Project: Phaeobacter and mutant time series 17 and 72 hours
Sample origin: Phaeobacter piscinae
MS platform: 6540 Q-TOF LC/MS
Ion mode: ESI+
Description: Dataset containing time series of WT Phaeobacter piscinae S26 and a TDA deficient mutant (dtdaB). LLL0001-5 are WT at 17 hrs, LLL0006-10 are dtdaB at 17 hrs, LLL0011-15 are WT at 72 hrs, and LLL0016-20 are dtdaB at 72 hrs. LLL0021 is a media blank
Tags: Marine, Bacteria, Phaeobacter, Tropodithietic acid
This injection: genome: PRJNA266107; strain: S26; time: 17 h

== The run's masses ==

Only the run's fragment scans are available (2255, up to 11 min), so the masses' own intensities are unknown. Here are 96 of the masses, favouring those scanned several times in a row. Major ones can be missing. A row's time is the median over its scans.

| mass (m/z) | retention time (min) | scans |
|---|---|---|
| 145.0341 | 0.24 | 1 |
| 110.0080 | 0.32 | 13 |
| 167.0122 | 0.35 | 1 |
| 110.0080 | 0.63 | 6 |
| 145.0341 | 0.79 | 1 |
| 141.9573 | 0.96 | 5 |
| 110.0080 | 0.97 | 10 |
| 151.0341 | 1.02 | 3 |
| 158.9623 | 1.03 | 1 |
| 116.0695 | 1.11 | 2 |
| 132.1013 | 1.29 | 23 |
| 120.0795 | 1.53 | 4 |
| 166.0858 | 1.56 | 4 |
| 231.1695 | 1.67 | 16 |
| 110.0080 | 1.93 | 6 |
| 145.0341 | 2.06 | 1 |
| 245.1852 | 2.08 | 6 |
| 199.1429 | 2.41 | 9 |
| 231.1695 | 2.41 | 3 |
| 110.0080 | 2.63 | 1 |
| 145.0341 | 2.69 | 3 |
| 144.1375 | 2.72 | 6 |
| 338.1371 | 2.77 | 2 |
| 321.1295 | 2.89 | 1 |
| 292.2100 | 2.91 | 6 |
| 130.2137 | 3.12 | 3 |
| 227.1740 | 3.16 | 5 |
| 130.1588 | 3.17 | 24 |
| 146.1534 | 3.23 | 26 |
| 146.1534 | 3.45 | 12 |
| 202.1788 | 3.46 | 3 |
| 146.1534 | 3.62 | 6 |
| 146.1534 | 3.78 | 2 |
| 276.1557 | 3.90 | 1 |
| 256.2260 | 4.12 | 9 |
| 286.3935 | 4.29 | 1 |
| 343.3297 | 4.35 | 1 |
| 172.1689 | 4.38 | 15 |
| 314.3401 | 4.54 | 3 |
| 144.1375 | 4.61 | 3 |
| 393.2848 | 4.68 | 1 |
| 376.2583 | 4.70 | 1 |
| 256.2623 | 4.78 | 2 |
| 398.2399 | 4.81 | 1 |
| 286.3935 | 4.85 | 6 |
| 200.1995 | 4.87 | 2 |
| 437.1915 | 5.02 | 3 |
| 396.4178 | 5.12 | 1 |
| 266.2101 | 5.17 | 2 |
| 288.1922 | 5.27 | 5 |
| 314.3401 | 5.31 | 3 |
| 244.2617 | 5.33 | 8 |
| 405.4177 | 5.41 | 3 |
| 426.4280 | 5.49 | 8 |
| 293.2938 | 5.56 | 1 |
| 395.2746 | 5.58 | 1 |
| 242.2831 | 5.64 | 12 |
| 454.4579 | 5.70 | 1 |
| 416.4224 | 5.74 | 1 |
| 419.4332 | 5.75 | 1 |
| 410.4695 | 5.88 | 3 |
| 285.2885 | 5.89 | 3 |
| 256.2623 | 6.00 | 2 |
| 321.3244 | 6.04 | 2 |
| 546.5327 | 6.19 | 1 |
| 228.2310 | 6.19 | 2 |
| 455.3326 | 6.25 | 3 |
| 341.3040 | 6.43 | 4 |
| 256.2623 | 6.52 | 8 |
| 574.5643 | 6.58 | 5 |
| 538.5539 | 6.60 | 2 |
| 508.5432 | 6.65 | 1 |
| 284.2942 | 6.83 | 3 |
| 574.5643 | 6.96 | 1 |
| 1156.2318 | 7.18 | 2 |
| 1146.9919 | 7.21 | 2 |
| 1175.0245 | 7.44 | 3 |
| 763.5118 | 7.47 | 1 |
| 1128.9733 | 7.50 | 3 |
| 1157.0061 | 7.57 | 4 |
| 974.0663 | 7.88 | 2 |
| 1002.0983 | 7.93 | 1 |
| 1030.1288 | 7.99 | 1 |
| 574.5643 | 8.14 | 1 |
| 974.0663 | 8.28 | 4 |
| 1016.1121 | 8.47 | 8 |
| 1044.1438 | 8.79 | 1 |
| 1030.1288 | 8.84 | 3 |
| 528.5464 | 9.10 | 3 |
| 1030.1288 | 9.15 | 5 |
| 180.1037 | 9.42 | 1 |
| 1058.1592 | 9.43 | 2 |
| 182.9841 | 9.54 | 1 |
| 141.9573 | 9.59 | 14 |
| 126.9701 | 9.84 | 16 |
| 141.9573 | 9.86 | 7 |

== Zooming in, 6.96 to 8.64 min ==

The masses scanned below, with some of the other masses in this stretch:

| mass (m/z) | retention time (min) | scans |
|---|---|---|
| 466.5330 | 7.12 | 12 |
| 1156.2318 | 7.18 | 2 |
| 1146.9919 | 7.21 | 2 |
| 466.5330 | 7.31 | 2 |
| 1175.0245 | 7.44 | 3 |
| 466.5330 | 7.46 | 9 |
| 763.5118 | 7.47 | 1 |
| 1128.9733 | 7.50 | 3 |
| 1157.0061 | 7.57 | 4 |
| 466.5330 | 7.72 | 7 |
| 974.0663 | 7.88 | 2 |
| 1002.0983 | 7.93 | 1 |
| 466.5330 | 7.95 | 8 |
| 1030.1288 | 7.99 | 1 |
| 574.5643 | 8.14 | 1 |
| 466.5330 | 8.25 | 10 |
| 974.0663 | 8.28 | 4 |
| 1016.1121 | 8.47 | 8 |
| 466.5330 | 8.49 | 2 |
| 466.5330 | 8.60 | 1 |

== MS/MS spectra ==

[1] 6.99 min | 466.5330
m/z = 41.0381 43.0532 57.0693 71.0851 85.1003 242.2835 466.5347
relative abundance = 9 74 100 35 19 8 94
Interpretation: Ion formula C32H68N+; adduct and structure open. Confidence 1.00. Class: Organonitrogen compounds.
Annotated peaks:
- 41.0381 = C3H5+
- 43.0532 = C3H7+
- 57.0693 = C4H9+
- 71.0851 = C5H11+
- 85.1003 = C6H13+
- 242.2835 = C16H36N+
- 466.5347 = C32H68N+ (precursor)

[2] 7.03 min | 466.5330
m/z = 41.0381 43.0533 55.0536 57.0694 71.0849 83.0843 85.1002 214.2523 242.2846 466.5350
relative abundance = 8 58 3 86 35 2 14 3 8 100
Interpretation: Ion formula C32H68N+; adduct and structure open. Confidence 1.00. Class: Organonitrogen compounds.
Annotated peaks:
- 41.0381 = C3H5+
- 43.0533 = C3H7+
- 57.0694 = C4H9+
- 71.0849 = C5H11+
- 85.1002 = C6H13+
- 242.2846 = C16H36N+
- 466.5350 = C32H68N+ (precursor)

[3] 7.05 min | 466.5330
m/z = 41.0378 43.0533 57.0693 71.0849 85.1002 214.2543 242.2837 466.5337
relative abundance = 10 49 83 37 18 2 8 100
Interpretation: Ion formula C32H68N+; adduct and structure open. Confidence 1.00. Class: Organonitrogen compounds.
Annotated peaks:
- 41.0378 = C3H5+
- 43.0533 = C3H7+
- 57.0693 = C4H9+
- 71.0849 = C5H11+
- 85.1002 = C6H13+
- 242.2837 = C16H36N+
- 466.5337 = C32H68N+ (precursor)

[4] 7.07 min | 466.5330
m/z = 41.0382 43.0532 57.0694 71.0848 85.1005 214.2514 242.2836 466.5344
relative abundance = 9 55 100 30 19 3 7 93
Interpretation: Ion formula C32H68N+; adduct and structure open. Confidence 1.00. Class: Organonitrogen compounds.
Annotated peaks:
- 41.0382 = C3H5+
- 43.0532 = C3H7+
- 57.0694 = C4H9+
- 71.0848 = C5H11+
- 85.1005 = C6H13+
- 242.2836 = C16H36N+
- 466.5344 = C32H68N+ (precursor)

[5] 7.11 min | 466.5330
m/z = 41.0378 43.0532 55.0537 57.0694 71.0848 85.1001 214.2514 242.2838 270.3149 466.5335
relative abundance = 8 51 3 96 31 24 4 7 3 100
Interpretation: Ion formula C32H68N+; adduct and structure open. Confidence 1.00. Class: Organonitrogen compounds.
Annotated peaks:
- 41.0378 = C3H5+
- 43.0532 = C3H7+
- 57.0694 = C4H9+
- 71.0848 = C5H11+
- 85.1001 = C6H13+
- 214.2514 = C14H32N+
- 242.2838 = C16H36N+
- 466.5335 = C32H68N+ (precursor)

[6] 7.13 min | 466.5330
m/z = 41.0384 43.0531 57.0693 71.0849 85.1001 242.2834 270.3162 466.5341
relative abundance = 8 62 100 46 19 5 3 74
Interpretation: Ion formula C32H68N+; adduct and structure open. Confidence 1.00. Class: Organonitrogen compounds.
Annotated peaks:
- 41.0384 = C3H5+
- 43.0531 = C3H7+
- 57.0693 = C4H9+
- 71.0849 = C5H11+
- 85.1001 = C6H13+
- 242.2834 = C16H36N+
- 466.5341 = C32H68N+ (precursor)

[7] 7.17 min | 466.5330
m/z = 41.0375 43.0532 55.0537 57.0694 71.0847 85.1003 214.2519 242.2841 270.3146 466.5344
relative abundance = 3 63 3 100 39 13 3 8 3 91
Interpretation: Ion formula C32H68N+; adduct and structure open. Confidence 1.00. Class: Organonitrogen compounds.
Annotated peaks:
- 43.0532 = C3H7+
- 57.0694 = C4H9+
- 71.0847 = C5H11+
- 85.1003 = C6H13+
- 242.2841 = C16H36N+
- 466.5344 = C32H68N+ (precursor)

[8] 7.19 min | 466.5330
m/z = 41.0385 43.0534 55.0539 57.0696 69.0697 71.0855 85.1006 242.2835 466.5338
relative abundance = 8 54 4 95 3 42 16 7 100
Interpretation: Ion formula C32H68N+; adduct and structure open. Confidence 1.00. Class: Organonitrogen compounds.
Annotated peaks:
- 41.0385 = C3H5+
- 43.0534 = C3H7+
- 55.0539 = C4H7+
- 57.0696 = C4H9+
- 71.0855 = C5H11+
- 85.1006 = C6H13+
- 242.2835 = C16H36N+
- 466.5338 = C32H68N+ (precursor)

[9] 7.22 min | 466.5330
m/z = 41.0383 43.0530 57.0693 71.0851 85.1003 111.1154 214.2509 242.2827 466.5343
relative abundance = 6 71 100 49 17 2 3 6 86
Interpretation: Ion formula C32H68N+; adduct and structure open. Confidence 1.00. Class: Organonitrogen compounds.
Annotated peaks:
- 41.0383 = C3H5+
- 57.0693 = C4H9+
- 71.0851 = C5H11+
- 85.1003 = C6H13+
- 242.2827 = C16H36N+
- 466.5343 = C32H68N+ (precursor)

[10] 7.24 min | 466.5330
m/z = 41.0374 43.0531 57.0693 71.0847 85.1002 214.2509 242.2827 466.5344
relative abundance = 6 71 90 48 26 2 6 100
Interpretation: Ion formula C32H68N+; adduct and structure open. Confidence 1.00. Class: Organonitrogen compounds.
Annotated peaks:
- 41.0374 = C3H5+
- 43.0531 = C3H7+
- 57.0693 = C4H9+
- 71.0847 = C5H11+
- 85.1002 = C6H13+
- 242.2827 = C16H36N+
- 466.5344 = C32H68N+ (precursor)

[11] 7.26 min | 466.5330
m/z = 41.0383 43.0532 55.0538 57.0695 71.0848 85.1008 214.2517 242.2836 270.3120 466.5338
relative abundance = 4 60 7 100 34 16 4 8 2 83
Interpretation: Ion formula C32H68N+; adduct and structure open. Confidence 1.00. Class: Organonitrogen compounds.
Annotated peaks:
- 43.0532 = C3H7+
- 55.0538 = C4H7+
- 57.0695 = C4H9+
- 71.0848 = C5H11+
- 85.1008 = C6H13+
- 214.2517 = C14H32N+
- 242.2836 = C16H36N+
- 466.5338 = C32H68N+ (precursor)

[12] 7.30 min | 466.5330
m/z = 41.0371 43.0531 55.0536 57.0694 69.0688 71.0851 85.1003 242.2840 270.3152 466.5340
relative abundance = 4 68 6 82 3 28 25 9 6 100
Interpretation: Ion formula C32H68N+; adduct and structure open. Confidence 1.00. Class: Organonitrogen compounds.
Annotated peaks:
- 43.0531 = C3H7+
- 55.0536 = C4H7+
- 57.0694 = C4H9+
- 71.0851 = C5H11+
- 85.1003 = C6H13+
- 242.2840 = C16H36N+
- 270.3152 = C18H40N+
- 466.5340 = C32H68N+ (precursor)

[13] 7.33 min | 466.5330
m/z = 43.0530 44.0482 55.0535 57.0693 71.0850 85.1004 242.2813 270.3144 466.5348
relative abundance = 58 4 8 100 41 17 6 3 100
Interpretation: Ion formula C32H68N+; adduct and structure open. Confidence 1.00. Class: Organonitrogen compounds.
Annotated peaks:
- 55.0535 = C4H7+
- 57.0693 = C4H9+
- 71.0850 = C5H11+
- 85.1004 = C6H13+
- 466.5348 = C32H68N+ (precursor)

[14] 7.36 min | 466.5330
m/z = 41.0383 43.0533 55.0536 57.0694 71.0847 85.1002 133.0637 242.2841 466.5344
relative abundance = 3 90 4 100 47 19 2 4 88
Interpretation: Ion formula C32H68N+; adduct and structure open. Confidence 1.00. Class: Organonitrogen compounds.
Annotated peaks:
- 43.0533 = C3H7+
- 57.0694 = C4H9+
- 71.0847 = C5H11+
- 85.1002 = C6H13+
- 242.2841 = C16H36N+
- 466.5344 = C32H68N+ (precursor)

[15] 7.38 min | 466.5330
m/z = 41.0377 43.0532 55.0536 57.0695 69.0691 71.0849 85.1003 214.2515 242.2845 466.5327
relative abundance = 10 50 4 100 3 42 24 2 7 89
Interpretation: Ion formula C32H68N+; adduct and structure open. Confidence 1.00. Class: Organonitrogen compounds.
Annotated peaks:
- 41.0377 = C3H5+
- 43.0532 = C3H7+
- 57.0695 = C4H9+
- 71.0849 = C5H11+
- 85.1003 = C6H13+
- 242.2845 = C16H36N+
- 466.5327 = C32H68N+ (precursor)

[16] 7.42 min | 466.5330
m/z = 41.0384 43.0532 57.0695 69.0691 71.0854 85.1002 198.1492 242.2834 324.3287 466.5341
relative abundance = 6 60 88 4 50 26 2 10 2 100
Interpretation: Ion formula C32H68N+; adduct and structure open. Confidence 1.00. Class: Organonitrogen compounds.
Annotated peaks:
- 41.0384 = C3H5+
- 43.0532 = C3H7+
- 57.0695 = C4H9+
- 69.0691 = C5H9+
- 71.0854 = C5H11+
- 85.1002 = C6H13+
- 242.2834 = C16H36N+
- 466.5341 = C32H68N+ (precursor)

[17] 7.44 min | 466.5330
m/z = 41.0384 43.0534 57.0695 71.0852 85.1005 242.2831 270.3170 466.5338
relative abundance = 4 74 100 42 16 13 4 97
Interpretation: Ion formula C32H68N+; adduct and structure open. Confidence 1.00. Class: Organonitrogen compounds.
Annotated peaks:
- 41.0384 = C3H5+
- 43.0534 = C3H7+
- 57.0695 = C4H9+
- 71.0852 = C5H11+
- 85.1005 = C6H13+
- 242.2831 = C16H36N+
- 270.3170 = C18H40N+
- 466.5338 = C32H68N+ (precursor)

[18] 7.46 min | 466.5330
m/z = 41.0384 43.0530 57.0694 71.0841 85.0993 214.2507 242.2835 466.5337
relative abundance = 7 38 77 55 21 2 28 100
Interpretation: Ion formula C32H68N+; adduct and structure open. Confidence 1.00. Class: Organonitrogen compounds.
Annotated peaks:
- 41.0384 = C3H5+
- 43.0530 = C3H7+
- 57.0694 = C4H9+
- 242.2835 = C16H36N+
- 466.5337 = C32H68N+ (precursor)

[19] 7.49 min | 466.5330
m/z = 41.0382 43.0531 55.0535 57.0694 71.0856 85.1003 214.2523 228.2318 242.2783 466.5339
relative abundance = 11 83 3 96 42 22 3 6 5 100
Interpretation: Ion formula C32H68N+; adduct and structure open. Confidence 1.00. Class: Organonitrogen compounds.
Annotated peaks:
- 41.0382 = C3H5+
- 43.0531 = C3H7+
- 57.0694 = C4H9+
- 71.0856 = C5H11+
- 85.1003 = C6H13+
- 466.5339 = C32H68N+ (precursor)

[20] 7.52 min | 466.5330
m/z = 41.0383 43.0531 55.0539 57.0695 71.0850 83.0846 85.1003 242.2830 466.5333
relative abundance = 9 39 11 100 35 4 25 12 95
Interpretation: Ion formula C32H68N+; adduct and structure open. Confidence 1.00. Class: Organonitrogen compounds.
Annotated peaks:
- 41.0383 = C3H5+
- 43.0531 = C3H7+
- 55.0539 = C4H7+
- 57.0695 = C4H9+
- 71.0850 = C5H11+
- 85.1003 = C6H13+
- 242.2830 = C16H36N+
- 466.5333 = C32H68N+ (precursor)

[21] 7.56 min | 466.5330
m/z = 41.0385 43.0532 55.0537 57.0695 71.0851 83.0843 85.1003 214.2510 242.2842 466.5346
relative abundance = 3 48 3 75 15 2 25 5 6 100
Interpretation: Ion formula C32H68N+; adduct and structure open. Confidence 1.00. Class: Organonitrogen compounds.
Annotated peaks:
- 41.0385 = C3H5+
- 43.0532 = C3H7+
- 57.0695 = C4H9+
- 71.0851 = C5H11+
- 85.1003 = C6H13+
- 242.2842 = C16H36N+
- 466.5346 = C32H68N+ (precursor)

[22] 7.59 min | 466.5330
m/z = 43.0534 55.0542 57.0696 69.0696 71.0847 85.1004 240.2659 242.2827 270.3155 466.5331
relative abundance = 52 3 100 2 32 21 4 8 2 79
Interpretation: Ion formula C32H68N+; adduct and structure open. Confidence 1.00. Class: Organonitrogen compounds.
Annotated peaks:
- 43.0534 = C3H7+
- 57.0696 = C4H9+
- 71.0847 = C5H11+
- 85.1004 = C6H13+
- 242.2827 = C16H36N+
- 466.5331 = C32H68N+ (precursor)

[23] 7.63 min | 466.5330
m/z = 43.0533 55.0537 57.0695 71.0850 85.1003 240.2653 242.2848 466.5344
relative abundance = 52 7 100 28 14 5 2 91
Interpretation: Ion formula C32H68N+; adduct and structure open. Confidence 1.00. Class: Organonitrogen compounds.
Annotated peaks:
- 43.0533 = C3H7+
- 55.0537 = C4H7+
- 57.0695 = C4H9+
- 71.0850 = C5H11+
- 85.1003 = C6H13+
- 466.5344 = C32H68N+ (precursor)

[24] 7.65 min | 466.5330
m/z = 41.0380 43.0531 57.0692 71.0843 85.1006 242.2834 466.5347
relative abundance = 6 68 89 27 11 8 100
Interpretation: Ion formula C32H68N+; adduct and structure open. Confidence 1.00. Class: Organonitrogen compounds.
Annotated peaks:
- 41.0380 = C3H5+
- 43.0531 = C3H7+
- 57.0692 = C4H9+
- 85.1006 = C6H13+
- 242.2834 = C16H36N+
- 466.5347 = C32H68N+ (precursor)

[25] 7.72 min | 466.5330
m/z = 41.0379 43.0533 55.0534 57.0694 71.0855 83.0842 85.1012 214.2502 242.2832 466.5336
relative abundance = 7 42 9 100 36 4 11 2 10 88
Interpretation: Ion formula C32H68N+; adduct and structure open. Confidence 1.00. Class: Organonitrogen compounds.
Annotated peaks:
- 41.0379 = C3H5+
- 43.0533 = C3H7+
- 55.0534 = C4H7+
- 57.0694 = C4H9+
- 71.0855 = C5H11+
- 85.1012 = C6H13+
- 242.2832 = C16H36N+
- 466.5336 = C32H68N+ (precursor)

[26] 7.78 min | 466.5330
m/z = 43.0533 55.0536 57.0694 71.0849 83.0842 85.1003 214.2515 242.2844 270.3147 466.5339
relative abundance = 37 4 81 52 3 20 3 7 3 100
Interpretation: Ion formula C32H68N+; adduct and structure open. Confidence 1.00. Class: Organonitrogen compounds.
Annotated peaks:
- 43.0533 = C3H7+
- 55.0536 = C4H7+
- 57.0694 = C4H9+
- 71.0849 = C5H11+
- 85.1003 = C6H13+
- 242.2844 = C16H36N+
- 466.5339 = C32H68N+ (precursor)

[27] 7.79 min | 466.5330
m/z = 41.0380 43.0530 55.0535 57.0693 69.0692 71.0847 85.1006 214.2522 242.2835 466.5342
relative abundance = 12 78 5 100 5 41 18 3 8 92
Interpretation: Ion formula C32H68N+; adduct and structure open. Confidence 1.00. Class: Organonitrogen compounds.
Annotated peaks:
- 41.0380 = C3H5+
- 55.0535 = C4H7+
- 57.0693 = C4H9+
- 69.0692 = C5H9+
- 71.0847 = C5H11+
- 85.1006 = C6H13+
- 242.2835 = C16H36N+
- 466.5342 = C32H68N+ (precursor)

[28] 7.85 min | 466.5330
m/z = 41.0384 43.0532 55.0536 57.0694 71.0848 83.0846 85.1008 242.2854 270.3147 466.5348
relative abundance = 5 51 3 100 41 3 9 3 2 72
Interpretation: Ion formula C32H68N+; adduct and structure open. Confidence 1.00. Class: Organonitrogen compounds.
Annotated peaks:
- 41.0384 = C3H5+
- 43.0532 = C3H7+
- 57.0694 = C4H9+
- 71.0848 = C5H11+
- 85.1008 = C6H13+
- 466.5348 = C32H68N+ (precursor)

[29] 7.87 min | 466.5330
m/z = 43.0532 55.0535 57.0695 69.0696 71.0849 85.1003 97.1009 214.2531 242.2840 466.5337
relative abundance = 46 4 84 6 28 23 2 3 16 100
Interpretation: Ion formula C32H68N+; adduct and structure open. Confidence 1.00. Class: Organonitrogen compounds.
Annotated peaks:
- 43.0532 = C3H7+
- 55.0535 = C4H7+
- 57.0695 = C4H9+
- 69.0696 = C5H9+
- 71.0849 = C5H11+
- 85.1003 = C6H13+
- 242.2840 = C16H36N+
- 466.5337 = C32H68N+ (precursor)

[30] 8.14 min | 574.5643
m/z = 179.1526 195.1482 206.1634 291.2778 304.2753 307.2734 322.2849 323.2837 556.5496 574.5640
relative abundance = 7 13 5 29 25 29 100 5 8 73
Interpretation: Formula candidates: C37H72N3O+, score 0.11.

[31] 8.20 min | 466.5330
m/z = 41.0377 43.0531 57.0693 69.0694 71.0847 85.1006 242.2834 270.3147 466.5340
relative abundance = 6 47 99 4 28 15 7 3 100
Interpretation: Ion formula C32H68N+; adduct and structure open. Confidence 1.00. Class: Organonitrogen compounds.
Annotated peaks:
- 41.0377 = C3H5+
- 43.0531 = C3H7+
- 57.0693 = C4H9+
- 69.0694 = C5H9+
- 71.0847 = C5H11+
- 85.1006 = C6H13+
- 242.2834 = C16H36N+
- 466.5340 = C32H68N+ (precursor)

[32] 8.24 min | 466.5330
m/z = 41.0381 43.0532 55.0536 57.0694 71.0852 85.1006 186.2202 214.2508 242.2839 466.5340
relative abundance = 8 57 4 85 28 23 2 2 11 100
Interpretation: Ion formula C32H68N+; adduct and structure open. Confidence 1.00. Class: Organonitrogen compounds.
Annotated peaks:
- 41.0381 = C3H5+
- 43.0532 = C3H7+
- 55.0536 = C4H7+
- 57.0694 = C4H9+
- 71.0852 = C5H11+
- 85.1006 = C6H13+
- 242.2839 = C16H36N+
- 466.5340 = C32H68N+ (precursor)

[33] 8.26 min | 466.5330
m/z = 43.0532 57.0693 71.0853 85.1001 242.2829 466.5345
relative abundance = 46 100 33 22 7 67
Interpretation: Ion formula C32H68N+; adduct and structure open. Confidence 1.00. Class: Organonitrogen compounds.
Annotated peaks:
- 43.0532 = C3H7+
- 57.0693 = C4H9+
- 71.0853 = C5H11+
- 85.1001 = C6H13+
- 242.2829 = C16H36N+
- 466.5345 = C32H68N+ (precursor)

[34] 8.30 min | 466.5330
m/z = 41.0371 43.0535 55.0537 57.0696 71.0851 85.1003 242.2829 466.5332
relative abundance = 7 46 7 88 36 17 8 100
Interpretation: Ion formula C32H68N+; adduct and structure open. Confidence 1.00. Class: Organonitrogen compounds.
Annotated peaks:
- 43.0535 = C3H7+
- 55.0537 = C4H7+
- 57.0696 = C4H9+
- 71.0851 = C5H11+
- 85.1003 = C6H13+
- 242.2829 = C16H36N+
- 466.5332 = C32H68N+ (precursor)

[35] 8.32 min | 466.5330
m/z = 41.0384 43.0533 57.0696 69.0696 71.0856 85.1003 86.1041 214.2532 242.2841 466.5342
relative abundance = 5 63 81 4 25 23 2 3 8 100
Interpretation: Ion formula C32H68N+; adduct and structure open. Confidence 1.00. Class: Organonitrogen compounds.
Annotated peaks:
- 41.0384 = C3H5+
- 43.0533 = C3H7+
- 57.0696 = C4H9+
- 69.0696 = C5H9+
- 71.0856 = C5H11+
- 85.1003 = C6H13+
- 242.2841 = C16H36N+
- 466.5342 = C32H68N+ (precursor)

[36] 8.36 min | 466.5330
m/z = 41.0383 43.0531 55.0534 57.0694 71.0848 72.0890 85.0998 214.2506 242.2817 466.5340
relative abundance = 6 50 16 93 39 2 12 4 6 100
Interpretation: Ion formula C32H68N+; adduct and structure open. Confidence 1.00. Class: Organonitrogen compounds.
Annotated peaks:
- 41.0383 = C3H5+
- 43.0531 = C3H7+
- 55.0534 = C4H7+
- 57.0694 = C4H9+
- 71.0848 = C5H11+
- 466.5340 = C32H68N+ (precursor)

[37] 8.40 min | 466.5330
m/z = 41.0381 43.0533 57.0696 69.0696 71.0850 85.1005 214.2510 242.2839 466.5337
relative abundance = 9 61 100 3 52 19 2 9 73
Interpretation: Ion formula C32H68N+; adduct and structure open. Confidence 1.00. Class: Organonitrogen compounds.
Annotated peaks:
- 41.0381 = C3H5+
- 43.0533 = C3H7+
- 57.0696 = C4H9+
- 71.0850 = C5H11+
- 85.1005 = C6H13+
- 242.2839 = C16H36N+
- 466.5337 = C32H68N+ (precursor)

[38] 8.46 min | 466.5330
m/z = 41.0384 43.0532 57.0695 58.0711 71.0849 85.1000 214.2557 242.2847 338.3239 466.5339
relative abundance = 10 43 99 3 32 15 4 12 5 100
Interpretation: Ion formula C32H68N+; adduct and structure open. Confidence 1.00. Class: Organonitrogen compounds.
Annotated peaks:
- 41.0384 = C3H5+
- 43.0532 = C3H7+
- 57.0695 = C4H9+
- 71.0849 = C5H11+
- 85.1000 = C6H13+
- 242.2847 = C16H36N+
- 466.5339 = C32H68N+ (precursor)

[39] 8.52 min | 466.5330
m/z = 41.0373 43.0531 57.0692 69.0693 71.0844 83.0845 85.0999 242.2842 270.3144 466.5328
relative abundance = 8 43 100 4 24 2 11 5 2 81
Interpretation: Ion formula C32H68N+; adduct and structure open. Confidence 1.00. Class: Organonitrogen compounds.
Annotated peaks:
- 43.0531 = C3H7+
- 57.0692 = C4H9+
- 69.0693 = C5H9+
- 71.0844 = C5H11+
- 242.2842 = C16H36N+
- 466.5328 = C32H68N+ (precursor)

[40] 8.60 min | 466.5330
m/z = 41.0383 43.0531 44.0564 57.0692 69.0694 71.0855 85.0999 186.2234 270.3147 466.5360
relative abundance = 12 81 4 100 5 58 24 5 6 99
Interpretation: Ion formula C32H68N+; adduct and structure open. Confidence 1.00. Class: Organonitrogen compounds.
Annotated peaks:
- 41.0383 = C3H5+
- 43.0531 = C3H7+
- 57.0692 = C4H9+
- 69.0694 = C5H9+
- 71.0855 = C5H11+
- 270.3147 = C18H40N+
- 466.5360 = C32H68N+ (precursor)

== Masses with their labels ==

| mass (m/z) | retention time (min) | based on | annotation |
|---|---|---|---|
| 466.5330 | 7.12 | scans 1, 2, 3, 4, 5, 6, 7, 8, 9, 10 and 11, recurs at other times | C32H68N+ (perhaps background, or a peak's tail) |
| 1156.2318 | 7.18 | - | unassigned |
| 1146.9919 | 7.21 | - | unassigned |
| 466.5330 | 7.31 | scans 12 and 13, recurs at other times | C32H68N+ (perhaps background, or a peak's tail) |
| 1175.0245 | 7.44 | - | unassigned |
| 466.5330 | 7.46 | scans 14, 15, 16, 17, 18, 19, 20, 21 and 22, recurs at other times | C32H68N+ (perhaps background, or a peak's tail) |
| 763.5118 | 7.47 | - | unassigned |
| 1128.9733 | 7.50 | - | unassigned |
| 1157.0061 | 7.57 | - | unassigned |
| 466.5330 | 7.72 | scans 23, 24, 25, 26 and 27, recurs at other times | C32H68N+ (perhaps background, or a peak's tail) |
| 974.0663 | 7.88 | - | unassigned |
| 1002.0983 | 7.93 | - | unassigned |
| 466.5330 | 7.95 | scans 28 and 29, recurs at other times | C32H68N+ (perhaps background, or a peak's tail) |
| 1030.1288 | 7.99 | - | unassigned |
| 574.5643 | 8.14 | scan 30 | unassigned |
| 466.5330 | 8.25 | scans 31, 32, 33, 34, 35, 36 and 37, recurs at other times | C32H68N+ (perhaps background, or a peak's tail) |
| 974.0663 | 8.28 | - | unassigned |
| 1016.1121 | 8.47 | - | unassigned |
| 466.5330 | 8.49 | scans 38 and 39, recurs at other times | C32H68N+ (perhaps background, or a peak's tail) |
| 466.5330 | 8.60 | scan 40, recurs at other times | C32H68N+ (perhaps background, or a peak's tail) |